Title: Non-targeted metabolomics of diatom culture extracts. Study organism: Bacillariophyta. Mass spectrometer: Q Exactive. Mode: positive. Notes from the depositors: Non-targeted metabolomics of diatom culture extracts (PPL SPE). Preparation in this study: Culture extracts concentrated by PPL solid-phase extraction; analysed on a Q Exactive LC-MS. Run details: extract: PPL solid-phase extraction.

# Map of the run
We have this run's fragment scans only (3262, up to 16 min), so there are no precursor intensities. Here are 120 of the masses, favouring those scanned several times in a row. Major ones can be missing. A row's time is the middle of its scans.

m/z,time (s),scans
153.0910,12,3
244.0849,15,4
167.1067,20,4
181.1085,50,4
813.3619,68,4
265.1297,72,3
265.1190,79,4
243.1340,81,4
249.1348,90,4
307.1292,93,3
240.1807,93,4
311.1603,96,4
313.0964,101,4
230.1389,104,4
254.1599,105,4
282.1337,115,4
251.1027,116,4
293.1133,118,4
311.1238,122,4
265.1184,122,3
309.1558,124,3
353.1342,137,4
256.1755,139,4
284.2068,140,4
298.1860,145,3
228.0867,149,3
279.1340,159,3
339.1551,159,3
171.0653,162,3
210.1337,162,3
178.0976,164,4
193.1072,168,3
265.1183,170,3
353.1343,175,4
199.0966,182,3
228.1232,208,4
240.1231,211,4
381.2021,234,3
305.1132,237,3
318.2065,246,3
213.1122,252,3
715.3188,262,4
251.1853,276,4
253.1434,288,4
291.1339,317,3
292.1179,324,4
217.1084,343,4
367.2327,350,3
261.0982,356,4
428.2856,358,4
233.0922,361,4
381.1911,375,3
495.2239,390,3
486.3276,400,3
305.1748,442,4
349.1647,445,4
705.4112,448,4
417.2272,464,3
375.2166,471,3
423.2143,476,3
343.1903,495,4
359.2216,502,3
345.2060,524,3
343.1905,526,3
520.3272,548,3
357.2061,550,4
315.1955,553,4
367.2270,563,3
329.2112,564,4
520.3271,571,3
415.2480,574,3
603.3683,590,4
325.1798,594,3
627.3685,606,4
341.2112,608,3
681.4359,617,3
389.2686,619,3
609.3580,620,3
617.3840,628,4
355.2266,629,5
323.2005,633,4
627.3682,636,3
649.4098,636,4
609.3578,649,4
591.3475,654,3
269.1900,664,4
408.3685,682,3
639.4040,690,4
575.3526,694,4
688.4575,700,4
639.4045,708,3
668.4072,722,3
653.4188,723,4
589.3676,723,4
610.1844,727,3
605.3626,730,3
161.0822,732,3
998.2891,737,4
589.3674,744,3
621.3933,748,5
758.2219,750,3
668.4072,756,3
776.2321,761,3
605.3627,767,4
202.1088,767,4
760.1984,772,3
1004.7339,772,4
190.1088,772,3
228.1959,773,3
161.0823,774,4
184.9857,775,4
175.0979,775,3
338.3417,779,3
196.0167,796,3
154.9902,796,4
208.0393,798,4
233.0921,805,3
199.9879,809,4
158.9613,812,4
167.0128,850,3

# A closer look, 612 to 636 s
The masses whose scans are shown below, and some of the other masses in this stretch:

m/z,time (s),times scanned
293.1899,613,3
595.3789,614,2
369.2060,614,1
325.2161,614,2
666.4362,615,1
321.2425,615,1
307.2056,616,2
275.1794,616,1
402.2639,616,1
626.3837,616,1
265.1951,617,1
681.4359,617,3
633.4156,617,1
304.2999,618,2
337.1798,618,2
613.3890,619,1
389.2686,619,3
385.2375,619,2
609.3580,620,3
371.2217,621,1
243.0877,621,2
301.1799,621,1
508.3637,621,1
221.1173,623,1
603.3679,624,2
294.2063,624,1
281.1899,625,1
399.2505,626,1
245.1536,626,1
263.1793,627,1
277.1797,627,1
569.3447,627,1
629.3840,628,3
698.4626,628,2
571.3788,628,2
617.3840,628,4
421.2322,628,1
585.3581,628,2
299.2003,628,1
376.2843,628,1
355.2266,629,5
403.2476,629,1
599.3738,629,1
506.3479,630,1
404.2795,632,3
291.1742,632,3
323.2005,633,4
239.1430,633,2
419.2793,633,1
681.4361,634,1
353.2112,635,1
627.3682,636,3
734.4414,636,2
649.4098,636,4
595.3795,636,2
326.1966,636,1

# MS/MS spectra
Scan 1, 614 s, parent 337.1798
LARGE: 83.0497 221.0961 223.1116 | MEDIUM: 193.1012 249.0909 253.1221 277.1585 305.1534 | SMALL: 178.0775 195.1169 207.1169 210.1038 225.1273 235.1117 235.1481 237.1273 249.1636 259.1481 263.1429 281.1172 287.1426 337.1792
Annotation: Composition C22H25O3+; not identified further.
Annotated peaks: 83.0497 = C5H7O+; 193.1012 = C15H13+ loss of C7H12O3; 195.1169 = C15H15+ loss of C7H10O3; 221.0961 = C16H13O+ loss of C6H12O2; 223.1116 = C16H15O+ loss of C6H10O2; 225.1273 = C16H17O+ loss of C6H8O2; 235.1481 = C18H19+ loss of C4H6O3; 237.1273 = C17H17O+ loss of C5H8O2; 249.0909 = C17H13O2+ loss of C5H12O; 253.1221 = C17H17O2+ loss of C5H8O; 259.1481 = C20H19+ loss of C2H6O3; 263.1429 = C19H19O+ loss of C3H6O2; 277.1585 = C20H21O+ loss of C2H4O2; 287.1426 = C21H19O+; 305.1534 = C21H21O2+ loss of CH4O; 337.1792 = C22H25O3+ (precursor)

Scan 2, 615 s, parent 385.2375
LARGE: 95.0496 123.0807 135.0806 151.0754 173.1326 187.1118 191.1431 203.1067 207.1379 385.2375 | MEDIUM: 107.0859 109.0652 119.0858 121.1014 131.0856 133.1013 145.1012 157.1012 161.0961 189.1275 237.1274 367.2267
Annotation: Composition C24H33O4+; not identified further. Likely class: Steroids and steroid derivatives.
Annotated peaks: 95.0496 = C6H7O+; 107.0859 = C8H11+; 109.0652 = C7H9O+; 119.0858 = C9H11+; 131.0856 = C10H11+; 151.0754 = C9H11O2+; 157.1012 = C12H13+; 161.0961 = C11H13O+; 173.1326 = C13H17+; 187.1118 = C13H15O+ loss of C11H18O3; 189.1275 = C13H17O+ loss of C11H16O3; 191.1431 = C13H19O+ loss of C11H14O3; 203.1067 = C13H15O2+ loss of C11H18O2; 207.1379 = C13H19O2+ loss of C11H14O2; 237.1274 = C17H17O+ loss of C7H16O3; 367.2267 = C24H31O3+ loss of H2O; 385.2375 = C24H33O4+ (precursor)

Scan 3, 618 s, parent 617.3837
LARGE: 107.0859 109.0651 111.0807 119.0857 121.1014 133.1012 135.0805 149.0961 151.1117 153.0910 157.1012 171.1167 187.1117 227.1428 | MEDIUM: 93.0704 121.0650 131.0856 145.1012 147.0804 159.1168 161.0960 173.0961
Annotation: C39H53O6+ fits the precursor's mass; [M+H]+ of C39H52O6. Structure not assigned.
Annotated peaks: 93.0704 = C7H9+; 107.0859 = C8H11+; 109.0651 = C7H9O+; 111.0807 = C7H11O+; 119.0857 = C9H11+; 121.0650 = C8H9O+; 131.0856 = C10H11+; 147.0804 = C10H11O+; 151.1117 = C10H15O+; 153.0910 = C9H13O2+; 157.1012 = C12H13+; 159.1168 = C12H15+; 161.0960 = C11H13O+; 171.1167 = C13H15+; 173.0961 = C12H13O+; 187.1117 = C13H15O+; 227.1428 = C16H19O+

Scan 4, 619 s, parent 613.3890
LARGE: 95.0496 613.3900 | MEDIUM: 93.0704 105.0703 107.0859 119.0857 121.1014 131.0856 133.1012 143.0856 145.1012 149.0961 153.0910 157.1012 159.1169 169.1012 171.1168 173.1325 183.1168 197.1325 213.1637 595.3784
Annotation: Likely formula C40H52O5 ([M+H]+, ion C40H53O5+).
Annotated peaks: 93.0704 = C7H9+; 95.0496 = C6H7O+; 105.0703 = C8H9+; 107.0859 = C8H11+; 119.0857 = C9H11+; 131.0856 = C10H11+; 143.0856 = C11H11+; 153.0910 = C9H13O2+; 157.1012 = C12H13+; 159.1169 = C12H15+; 169.1012 = C13H13+; 171.1168 = C13H15+; 173.1325 = C13H17+; 183.1168 = C14H15+; 197.1325 = C15H17+; 213.1637 = C16H21+; 595.3784 = C40H51O4+ loss of H2O; 613.3900 = C40H53O5+ (precursor)

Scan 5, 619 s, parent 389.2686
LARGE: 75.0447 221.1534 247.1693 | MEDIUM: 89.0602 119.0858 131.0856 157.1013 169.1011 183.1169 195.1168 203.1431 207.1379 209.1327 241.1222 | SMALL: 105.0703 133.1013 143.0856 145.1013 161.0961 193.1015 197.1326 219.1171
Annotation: Composition C24H37O4+; not identified further.
Annotated peaks: 75.0447 = C3H7O2+; 105.0703 = C8H9+; 119.0858 = C9H11+; 131.0856 = C10H11+; 143.0856 = C11H11+; 157.1013 = C12H13+; 161.0961 = C11H13O+; 169.1011 = C13H13+; 183.1169 = C14H15+; 193.1015 = C15H13+; 195.1168 = C15H15+; 197.1326 = C15H17+ loss of C9H20O4; 203.1431 = C14H19O+ loss of C10H18O3; 207.1379 = C13H19O2+ loss of C11H18O2; 209.1327 = C16H17+; 221.1534 = C14H21O2+ loss of C10H16O2; 247.1693 = C16H23O2+ loss of C8H14O2

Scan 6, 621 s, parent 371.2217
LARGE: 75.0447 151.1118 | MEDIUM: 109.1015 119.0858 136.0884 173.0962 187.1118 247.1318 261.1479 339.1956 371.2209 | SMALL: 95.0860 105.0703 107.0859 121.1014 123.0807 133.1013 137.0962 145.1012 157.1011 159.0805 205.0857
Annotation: Likely formula C23H30O4 ([M+H]+, ion C23H31O4+).
Annotated peaks: 75.0447 = C3H7O2+; 95.0860 = C7H11+; 105.0703 = C8H9+; 107.0859 = C8H11+; 109.1015 = C8H13+; 119.0858 = C9H11+; 136.0884 = C9H12O+•; 137.0962 = C9H13O+; 151.1118 = C10H15O+; 157.1011 = C12H13+; 159.0805 = C11H11O+; 173.0962 = C12H13O+ loss of C11H18O3; 187.1118 = C13H15O+ loss of C10H16O3; 205.0857 = C12H13O3+ loss of C11H18O; 261.1479 = C16H21O3+ loss of C7H10O; 339.1956 = C22H27O3+ loss of CH4O; 371.2209 = C23H31O4+ (precursor)

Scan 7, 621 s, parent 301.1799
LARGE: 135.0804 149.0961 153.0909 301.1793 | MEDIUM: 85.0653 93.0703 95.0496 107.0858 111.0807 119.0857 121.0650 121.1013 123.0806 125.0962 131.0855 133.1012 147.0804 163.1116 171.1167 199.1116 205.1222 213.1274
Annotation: Composition C19H25O3+; not identified further.
Annotated peaks: 85.0653 = C5H9O+; 93.0703 = C7H9+; 95.0496 = C6H7O+; 107.0858 = C8H11+ loss of C11H14O3; 111.0807 = C7H11O+ loss of C12H14O2; 119.0857 = C9H11+ loss of C10H14O3; 121.0650 = C8H9O+ loss of C11H16O2; 125.0962 = C8H13O+ loss of C11H12O2; 131.0855 = C10H11+ loss of C9H14O3; 147.0804 = C10H11O+ loss of C9H14O2; 153.0909 = C9H13O2+ loss of C10H12O; 163.1116 = C11H15O+ loss of C8H10O2; 171.1167 = C13H15+ loss of C6H10O3; 199.1116 = C14H15O+ loss of C5H10O2; 205.1222 = C13H17O2+ loss of C6H8O; 213.1274 = C15H17O+ loss of C4H8O2; 301.1793 = C19H25O3+ (precursor)

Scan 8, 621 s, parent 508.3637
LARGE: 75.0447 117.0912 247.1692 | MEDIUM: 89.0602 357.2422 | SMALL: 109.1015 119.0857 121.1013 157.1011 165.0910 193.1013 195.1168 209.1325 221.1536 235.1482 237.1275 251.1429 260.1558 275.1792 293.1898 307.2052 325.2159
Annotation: Low-mass fragments fit 119.0857 C9H11+, 117.0912 C6H13O2+, 89.0602 C4H9O2+. Formula: undetermined. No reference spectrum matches.

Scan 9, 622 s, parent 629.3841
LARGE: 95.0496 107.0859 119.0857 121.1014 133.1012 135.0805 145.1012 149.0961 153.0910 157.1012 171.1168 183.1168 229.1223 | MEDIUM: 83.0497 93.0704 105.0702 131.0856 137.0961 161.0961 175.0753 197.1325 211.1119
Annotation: Composition C40H53O6+; not identified further.
Annotated peaks: 83.0497 = C5H7O+; 93.0704 = C7H9+; 95.0496 = C6H7O+; 105.0702 = C8H9+; 107.0859 = C8H11+; 119.0857 = C9H11+; 131.0856 = C10H11+; 137.0961 = C9H13O+; 153.0910 = C9H13O2+; 157.1012 = C12H13+; 161.0961 = C11H13O+; 171.1168 = C13H15+; 175.0753 = C11H11O2+; 183.1168 = C14H15+; 197.1325 = C15H17+; 211.1119 = C15H15O+; 229.1223 = C15H17O2+

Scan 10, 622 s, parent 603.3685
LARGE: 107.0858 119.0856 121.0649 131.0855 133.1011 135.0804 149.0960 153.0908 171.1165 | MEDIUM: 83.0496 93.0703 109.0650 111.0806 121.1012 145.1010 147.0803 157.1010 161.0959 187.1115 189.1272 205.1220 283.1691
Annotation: Best formula C38H50O6 as [M+H]+; not identified further.
Annotated peaks: 83.0496 = C5H7O+; 93.0703 = C7H9+; 107.0858 = C8H11+; 109.0650 = C7H9O+; 111.0806 = C7H11O+; 119.0856 = C9H11+; 121.0649 = C8H9O+; 131.0855 = C10H11+; 147.0803 = C10H11O+; 153.0908 = C9H13O2+; 157.1010 = C12H13+; 161.0959 = C11H13O+; 171.1165 = C13H15+; 187.1115 = C13H15O+; 189.1272 = C13H17O+; 205.1220 = C13H17O2+; 283.1691 = C19H23O2+

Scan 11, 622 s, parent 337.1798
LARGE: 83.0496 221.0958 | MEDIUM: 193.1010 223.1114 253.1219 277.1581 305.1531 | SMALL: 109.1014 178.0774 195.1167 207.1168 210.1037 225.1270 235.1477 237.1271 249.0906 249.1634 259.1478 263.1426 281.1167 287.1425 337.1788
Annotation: Composition C22H25O3+; not identified further.
Annotated peaks: 83.0496 = C5H7O+; 193.1010 = C15H13+ loss of C7H12O3; 221.0958 = C16H13O+ loss of C6H12O2; 223.1114 = C16H15O+ loss of C6H10O2; 235.1477 = C18H19+ loss of C4H6O3; 249.0906 = C17H13O2+ loss of C5H12O; 253.1219 = C17H17O2+ loss of C5H8O; 263.1426 = C19H19O+ loss of C3H6O2; 277.1581 = C20H21O+ loss of C2H4O2; 287.1425 = C21H19O+; 305.1531 = C21H21O2+ loss of CH4O; 337.1788 = C22H25O3+ (precursor)

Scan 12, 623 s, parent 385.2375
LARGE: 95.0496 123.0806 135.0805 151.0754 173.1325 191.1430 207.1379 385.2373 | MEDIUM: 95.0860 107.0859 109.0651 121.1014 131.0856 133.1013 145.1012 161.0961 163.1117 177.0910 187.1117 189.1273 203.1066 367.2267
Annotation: Composition C24H33O4+; not identified further.
Annotated peaks: 95.0496 = C6H7O+; 95.0860 = C7H11+; 107.0859 = C8H11+; 109.0651 = C7H9O+; 131.0856 = C10H11+; 151.0754 = C9H11O2+; 161.0961 = C11H13O+; 163.1117 = C11H15O+; 173.1325 = C13H17+; 177.0910 = C11H13O2+; 187.1117 = C13H15O+ loss of C11H18O3; 189.1273 = C13H17O+ loss of C11H16O3; 191.1430 = C13H19O+ loss of C11H14O3; 203.1066 = C13H15O2+ loss of C11H18O2; 207.1379 = C13H19O2+ loss of C11H14O2; 367.2267 = C24H31O3+ loss of H2O; 385.2373 = C24H33O4+ (precursor)

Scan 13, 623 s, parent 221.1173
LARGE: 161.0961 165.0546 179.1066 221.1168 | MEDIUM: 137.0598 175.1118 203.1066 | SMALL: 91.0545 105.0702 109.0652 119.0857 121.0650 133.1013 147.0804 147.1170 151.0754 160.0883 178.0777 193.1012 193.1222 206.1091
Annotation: Composition C13H17O3+; not identified further.
Annotated peaks: 137.0598 = C8H9O2+ loss of C5H8O; 161.0961 = C11H13O+ loss of C2H4O2; 165.0546 = C9H9O3+ loss of C4H8; 175.1118 = C12H15O+ loss of CH2O2; 179.1066 = C11H15O2+ loss of C2H2O; 203.1066 = C13H15O2+ loss of H2O; 221.1168 = C13H17O3+ (precursor)

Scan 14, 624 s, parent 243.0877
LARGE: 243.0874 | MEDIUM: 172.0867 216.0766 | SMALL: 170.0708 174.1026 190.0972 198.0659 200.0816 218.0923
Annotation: Neutral formula C12H10N4O2 ([M+H]+); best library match lumichrome, SMILES Cc1cc2nc3nc(O)nc(O)c3nc2cc1C.
Annotated peaks: 172.0867 = C10H10N3+ loss of C2HNO2; 198.0659 = C11H8N3O+ loss of CH3NO; 200.0816 = C11H10N3O+ loss of HNCO; 216.0766 = C11H10N3O2+ loss of HCN; 243.0874 = C12H11N4O2+ (precursor)

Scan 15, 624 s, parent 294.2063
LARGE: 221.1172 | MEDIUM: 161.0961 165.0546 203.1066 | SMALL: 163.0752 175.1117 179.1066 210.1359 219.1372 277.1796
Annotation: Composition C17H28NO3+; not identified further.
Annotated peaks: 161.0961 = C11H13O+ loss of C6H15NO2; 165.0546 = C9H9O3+ loss of C8H19N; 175.1117 = C12H15O+ loss of C5H13NO2; 179.1066 = C11H15O2+ loss of C6H13NO; 221.1172 = C13H17O3+ loss of C4H11N

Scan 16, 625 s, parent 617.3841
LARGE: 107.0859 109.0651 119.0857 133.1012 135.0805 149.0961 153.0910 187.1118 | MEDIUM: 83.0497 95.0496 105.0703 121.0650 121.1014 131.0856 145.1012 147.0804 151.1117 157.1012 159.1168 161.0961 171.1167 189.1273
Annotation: Ion C39H53O6+; neutral C39H52O6, RDBE 14; structure open.
Annotated peaks: 83.0497 = C5H7O+; 95.0496 = C6H7O+; 105.0703 = C8H9+; 107.0859 = C8H11+; 109.0651 = C7H9O+; 119.0857 = C9H11+; 121.0650 = C8H9O+; 131.0856 = C10H11+; 147.0804 = C10H11O+; 151.1117 = C10H15O+; 153.0910 = C9H13O2+; 157.1012 = C12H13+; 159.1168 = C12H15+; 161.0961 = C11H13O+; 171.1167 = C13H15+; 187.1118 = C13H15O+; 189.1273 = C13H17O+

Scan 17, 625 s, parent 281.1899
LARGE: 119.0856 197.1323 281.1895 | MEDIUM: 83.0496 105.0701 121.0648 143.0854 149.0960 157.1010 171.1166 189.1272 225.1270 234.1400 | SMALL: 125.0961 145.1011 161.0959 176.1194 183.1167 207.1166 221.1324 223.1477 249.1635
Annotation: Composition C20H25O+; not identified further.
Annotated peaks: 83.0496 = C5H7O+ loss of C15H18; 105.0701 = C8H9+ loss of C12H16O; 119.0856 = C9H11+ loss of C11H14O; 121.0648 = C8H9O+ loss of C12H16; 125.0961 = C8H13O+ loss of C12H12; 143.0854 = C11H11+ loss of C9H14O; 157.1010 = C12H13+ loss of C8H12O; 161.0959 = C11H13O+ loss of C9H12; 171.1166 = C13H15+ loss of C7H10O; 176.1194 = C12H16O+•; 183.1167 = C14H15+ loss of C6H10O; 189.1272 = C13H17O+ loss of C7H8; 197.1323 = C15H17+ loss of C5H8O; 207.1166 = C16H15+ loss of C4H10O; 221.1324 = C17H17+ loss of C3H8O; 223.1477 = C17H19+ loss of C3H6O; 225.1270 = C16H17O+ loss of C4H8; 234.1400 = C18H18+•; 249.1635 = C19H21+ loss of CH4O; 281.1895 = C20H25O+ (precursor)

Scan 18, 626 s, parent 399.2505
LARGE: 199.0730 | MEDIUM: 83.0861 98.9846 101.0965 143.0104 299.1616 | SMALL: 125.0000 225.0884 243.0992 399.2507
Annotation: [M+H]+ of Tri(butoxyethyl)phosphate (C18H39O7P); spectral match. CCCCOCCOP(=O)(OCCOCCCC)OCCOCCCC Stereochemistry is not determined.
Annotated peaks: 83.0861 = C6H11+; 98.9846 = H4O4P+; 101.0965 = C6H13O+; 125.0000 = C2H6O4P+; 143.0104 = C2H8O5P+; 199.0730 = C6H16O5P+; 225.0884 = C8H18O5P+ loss of C10H22O2; 243.0992 = C8H20O6P+ loss of C10H20O; 299.1616 = C12H28O6P+ loss of C6H12O; 399.2507 = C18H40O7P+ (precursor)

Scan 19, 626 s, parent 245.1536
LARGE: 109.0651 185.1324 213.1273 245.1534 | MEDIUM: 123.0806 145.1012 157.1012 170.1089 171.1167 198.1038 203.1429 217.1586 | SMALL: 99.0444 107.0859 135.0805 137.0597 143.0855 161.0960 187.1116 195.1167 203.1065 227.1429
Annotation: Composition C16H21O2+; not identified further.
Annotated peaks: 99.0444 = C5H7O2+ loss of C11H14; 107.0859 = C8H11+ loss of C8H10O2; 109.0651 = C7H9O+ loss of C9H12O; 137.0597 = C8H9O2+ loss of C8H12; 143.0855 = C11H11+ loss of C5H10O2; 157.1012 = C12H13+ loss of C4H8O2; 161.0960 = C11H13O+ loss of C5H8O; 170.1089 = C13H14+•; 171.1167 = C13H15+ loss of C3H6O2; 185.1324 = C14H17+ loss of C2H4O2; 187.1116 = C13H15O+ loss of C3H6O; 195.1167 = C15H15+; 198.1038 = C14H14O+•; 203.1065 = C13H15O2+ loss of C3H6; 203.1429 = C14H19O+ loss of C2H2O; 213.1273 = C15H17O+ loss of CH4O; 217.1586 = C15H21O+ loss of CO; 227.1429 = C16H19O+ loss of H2O; 245.1534 = C16H21O2+ (precursor)

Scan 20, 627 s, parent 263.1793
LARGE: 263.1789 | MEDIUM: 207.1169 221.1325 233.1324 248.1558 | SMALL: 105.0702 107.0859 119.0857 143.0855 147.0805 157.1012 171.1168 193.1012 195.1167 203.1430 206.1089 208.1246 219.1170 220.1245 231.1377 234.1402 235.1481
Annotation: Composition C20H23+; not identified further.
Annotated peaks: 105.0702 = C8H9+ loss of C12H14; 107.0859 = C8H11+ loss of C12H12; 119.0857 = C9H11+ loss of C11H12; 143.0855 = C11H11+ loss of C9H12; 157.1012 = C12H13+ loss of C8H10; 171.1168 = C13H15+ loss of C7H8; 193.1012 = C15H13+ loss of C5H10; 195.1167 = C15H15+ loss of C5H8; 206.1089 = C16H14+•; 207.1169 = C16H15+ loss of C4H8; 208.1246 = C16H16+•; 219.1170 = C17H15+ loss of C3H8; 220.1245 = C17H16+•; 221.1325 = C17H17+ loss of C3H6; 233.1324 = C18H17+ loss of C2H6; 234.1402 = C18H18+•; 235.1481 = C18H19+ loss of C2H4; 248.1558 = C19H20+•; 263.1789 = C20H23+ (precursor)

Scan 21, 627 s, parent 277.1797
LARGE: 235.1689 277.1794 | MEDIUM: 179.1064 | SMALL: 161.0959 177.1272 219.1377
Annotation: Composition C17H25O3+; not identified further.
Annotated peaks: 179.1064 = C11H15O2+ loss of C6H10O; 235.1689 = C15H23O2+ loss of C2H2O; 277.1794 = C17H25O3+ (precursor)

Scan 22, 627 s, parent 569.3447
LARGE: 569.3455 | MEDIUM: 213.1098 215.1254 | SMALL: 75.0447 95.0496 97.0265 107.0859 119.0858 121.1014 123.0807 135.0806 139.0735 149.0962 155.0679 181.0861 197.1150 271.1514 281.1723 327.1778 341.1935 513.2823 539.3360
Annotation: Likely formula C32H50O7 ([M+Na]+, ion C32H50NaO7+).
Annotated peaks: 75.0447 = C3H7O2+; 95.0496 = C6H7O+; 97.0265 = C3H6NaO2+; 107.0859 = C8H11+; 119.0858 = C9H11+; 139.0735 = C6H12NaO2+; 155.0679 = C6H12NaO3+; 181.0861 = C10H13O3+; 197.1150 = C9H18NaO3+; 213.1098 = C9H18NaO4+; 215.1254 = C9H20NaO4+; 271.1514 = C12H24NaO5+; 281.1723 = C14H26NaO4+; 327.1778 = C15H28NaO6+; 341.1935 = C16H30NaO6+; 513.2823 = C28H42NaO7+ loss of C4H8; 539.3360 = C31H48NaO6+ loss of CH2O; 569.3455 = C32H50NaO7+ (precursor)

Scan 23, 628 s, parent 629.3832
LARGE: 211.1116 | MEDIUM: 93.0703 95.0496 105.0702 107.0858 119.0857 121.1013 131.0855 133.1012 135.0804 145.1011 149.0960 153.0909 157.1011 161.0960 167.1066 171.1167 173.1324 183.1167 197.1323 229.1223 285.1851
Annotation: Composition C40H53O6+; not identified further.
Annotated peaks: 93.0703 = C7H9+; 95.0496 = C6H7O+; 105.0702 = C8H9+; 107.0858 = C8H11+; 119.0857 = C9H11+; 131.0855 = C10H11+; 153.0909 = C9H13O2+; 157.1011 = C12H13+; 161.0960 = C11H13O+; 167.1066 = C10H15O2+; 171.1167 = C13H15+; 173.1324 = C13H17+; 183.1167 = C14H15+; 197.1323 = C15H17+; 211.1116 = C15H15O+; 229.1223 = C15H17O2+; 285.1851 = C19H25O2+

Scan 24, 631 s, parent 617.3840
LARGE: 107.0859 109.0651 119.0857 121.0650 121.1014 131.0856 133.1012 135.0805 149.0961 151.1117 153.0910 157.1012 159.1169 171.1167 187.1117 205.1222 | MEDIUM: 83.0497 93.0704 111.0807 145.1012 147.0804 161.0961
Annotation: Ranked ion formulas (unconfirmed): C39H53O6+, score 0.80. Top candidate: [M+H]+ of C39H52O6. Assuming C39H53O6+: fragment formulas: 205.1222 C13H17O2+, 187.1117 C13H15O+, 171.1167 C13H15+, 161.0961 C11H13O+, 159.1169 C12H15+, 157.1012 C12H13+, 153.0910 C9H13O2+, 151.1117 C10H15O+, 147.0804 C10H11O+, 131.0856 C10H11+, 121.0650 C8H9O+, 119.0857 C9H11+, 111.0807 C7H11O+, 109.0651 C7H9O+, 107.0859 C8H11+, 93.0704 C7H9+, 83.0497 C5H7O+. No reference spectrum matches. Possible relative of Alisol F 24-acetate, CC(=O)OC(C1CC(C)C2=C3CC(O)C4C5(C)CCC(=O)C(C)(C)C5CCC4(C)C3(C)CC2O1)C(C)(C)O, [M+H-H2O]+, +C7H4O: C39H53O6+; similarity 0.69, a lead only.

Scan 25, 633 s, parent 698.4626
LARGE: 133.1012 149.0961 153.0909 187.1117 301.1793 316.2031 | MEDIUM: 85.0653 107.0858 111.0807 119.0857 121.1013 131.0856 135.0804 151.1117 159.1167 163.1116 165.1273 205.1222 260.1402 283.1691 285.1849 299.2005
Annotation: Likely formula C41H60O8 ([M+NH4]+, ion C41H64NO8+). A better scan would help confirm this.
Annotated peaks: 85.0653 = C5H9O+; 107.0858 = C8H11+; 111.0807 = C7H11O+; 119.0857 = C9H11+; 131.0856 = C10H11+; 151.1117 = C10H15O+; 153.0909 = C9H13O2+; 159.1167 = C12H15+; 163.1116 = C11H15O+; 165.1273 = C11H17O+; 187.1117 = C13H15O+; 205.1222 = C13H17O2+; 260.1402 = C16H20O3+•; 283.1691 = C19H23O2+; 285.1849 = C19H25O2+; 299.2005 = C20H27O2+; 301.1793 = C19H25O3+; 316.2031 = C20H28O3+•

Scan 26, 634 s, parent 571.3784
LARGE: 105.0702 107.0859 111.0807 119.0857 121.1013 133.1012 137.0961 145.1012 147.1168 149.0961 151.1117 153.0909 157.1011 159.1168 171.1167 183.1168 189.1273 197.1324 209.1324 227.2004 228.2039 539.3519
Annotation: Composition C38H51O4+; not identified further.
Annotated peaks: 105.0702 = C8H9+; 107.0859 = C8H11+; 111.0807 = C7H11O+; 119.0857 = C9H11+; 137.0961 = C9H13O+; 147.1168 = C11H15+; 151.1117 = C10H15O+; 153.0909 = C9H13O2+; 157.1011 = C12H13+; 159.1168 = C12H15+; 171.1167 = C13H15+; 183.1168 = C14H15+; 189.1273 = C13H17O+; 197.1324 = C15H17+; 209.1324 = C16H17+; 227.2004 = C14H27O2+; 539.3519 = C37H47O3+ loss of CH4O

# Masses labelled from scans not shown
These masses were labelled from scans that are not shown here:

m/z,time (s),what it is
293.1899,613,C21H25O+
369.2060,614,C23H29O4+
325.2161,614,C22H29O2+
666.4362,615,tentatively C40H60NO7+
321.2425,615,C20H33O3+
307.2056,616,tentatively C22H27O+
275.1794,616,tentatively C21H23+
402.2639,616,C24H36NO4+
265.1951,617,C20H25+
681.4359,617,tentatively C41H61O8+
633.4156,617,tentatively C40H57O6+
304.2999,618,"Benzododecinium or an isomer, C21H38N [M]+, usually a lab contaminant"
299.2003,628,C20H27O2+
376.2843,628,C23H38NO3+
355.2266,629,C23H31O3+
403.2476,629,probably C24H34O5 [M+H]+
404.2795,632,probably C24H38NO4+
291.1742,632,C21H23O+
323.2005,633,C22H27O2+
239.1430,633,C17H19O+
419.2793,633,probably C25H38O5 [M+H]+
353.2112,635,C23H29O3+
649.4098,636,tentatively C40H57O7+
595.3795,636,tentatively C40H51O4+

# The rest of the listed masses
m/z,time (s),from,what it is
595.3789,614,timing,probably [M+H-H2O]+ of the molecule that gives 613.3890 (C40H52O5)
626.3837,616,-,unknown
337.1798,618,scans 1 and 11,C22H25O3+
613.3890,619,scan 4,probably C40H52O5 [M+H]+
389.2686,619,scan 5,C24H37O4+
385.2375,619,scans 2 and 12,C24H33O4+
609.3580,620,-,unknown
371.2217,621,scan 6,probably C23H30O4 [M+H]+
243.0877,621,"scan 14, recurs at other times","putatively lumichrome, C12H10N4O2 [M+H]+ (perhaps background, or a peak's tail)"
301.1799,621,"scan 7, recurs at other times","C19H25O3+ (perhaps background, or a peak's tail)"
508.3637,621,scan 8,unknown
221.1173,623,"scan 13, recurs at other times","C13H17O3+ (perhaps background, or a peak's tail)"
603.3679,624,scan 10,probably C38H50O6 [M+H]+
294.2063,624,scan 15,C17H28NO3+
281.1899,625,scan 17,C20H25O+
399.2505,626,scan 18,"putatively Tri(butoxyethyl)phosphate, C18H39O7P [M+H]+, usually a lab contaminant"
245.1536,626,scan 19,C16H21O2+
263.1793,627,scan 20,C20H23+
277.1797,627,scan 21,C17H25O3+
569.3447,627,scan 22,probably C32H50O7 [M+Na]+
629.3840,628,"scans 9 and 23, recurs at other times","C40H53O6+ (perhaps background, or a peak's tail)"
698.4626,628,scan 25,probably C41H60O8 [M+NH4]+
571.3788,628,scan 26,C38H51O4+
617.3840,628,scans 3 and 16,probably C39H52O6 [M+H]+
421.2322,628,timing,"probably [M+Na]+ of the molecule that gives 399.2505 (putatively Tri(butoxyethyl)phosphate), usually a lab contaminant"
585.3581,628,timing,probably [M+H-H2O]+ of the molecule that gives 603.3679 (C38H50O6)
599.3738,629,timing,probably [M+H-H2O]+ of the molecule that gives 617.3840 (C39H52O6)
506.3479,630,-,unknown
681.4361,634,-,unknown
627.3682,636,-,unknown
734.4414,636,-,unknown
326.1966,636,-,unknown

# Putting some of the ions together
- At 619 s, 2 masses probably come from one molecule, C40H52O5: 613.3890 [M+H]+ and 595.3789 [M+H-H2O]+.
- At 624 s, 2 masses probably come from one molecule, C38H50O6: 603.3679 [M+H]+ and 585.3581 [M+H-H2O]+.
- At 626 s, 2 masses probably come from one molecule, putatively Tri(butoxyethyl)phosphate (C18H39O7P), usually a lab contaminant: 399.2505 [M+H]+ and 421.2322 [M+Na]+.
- At 628 s, 2 masses probably come from one molecule, C39H52O6: 617.3840 [M+H]+ and 599.3738 [M+H-H2O]+.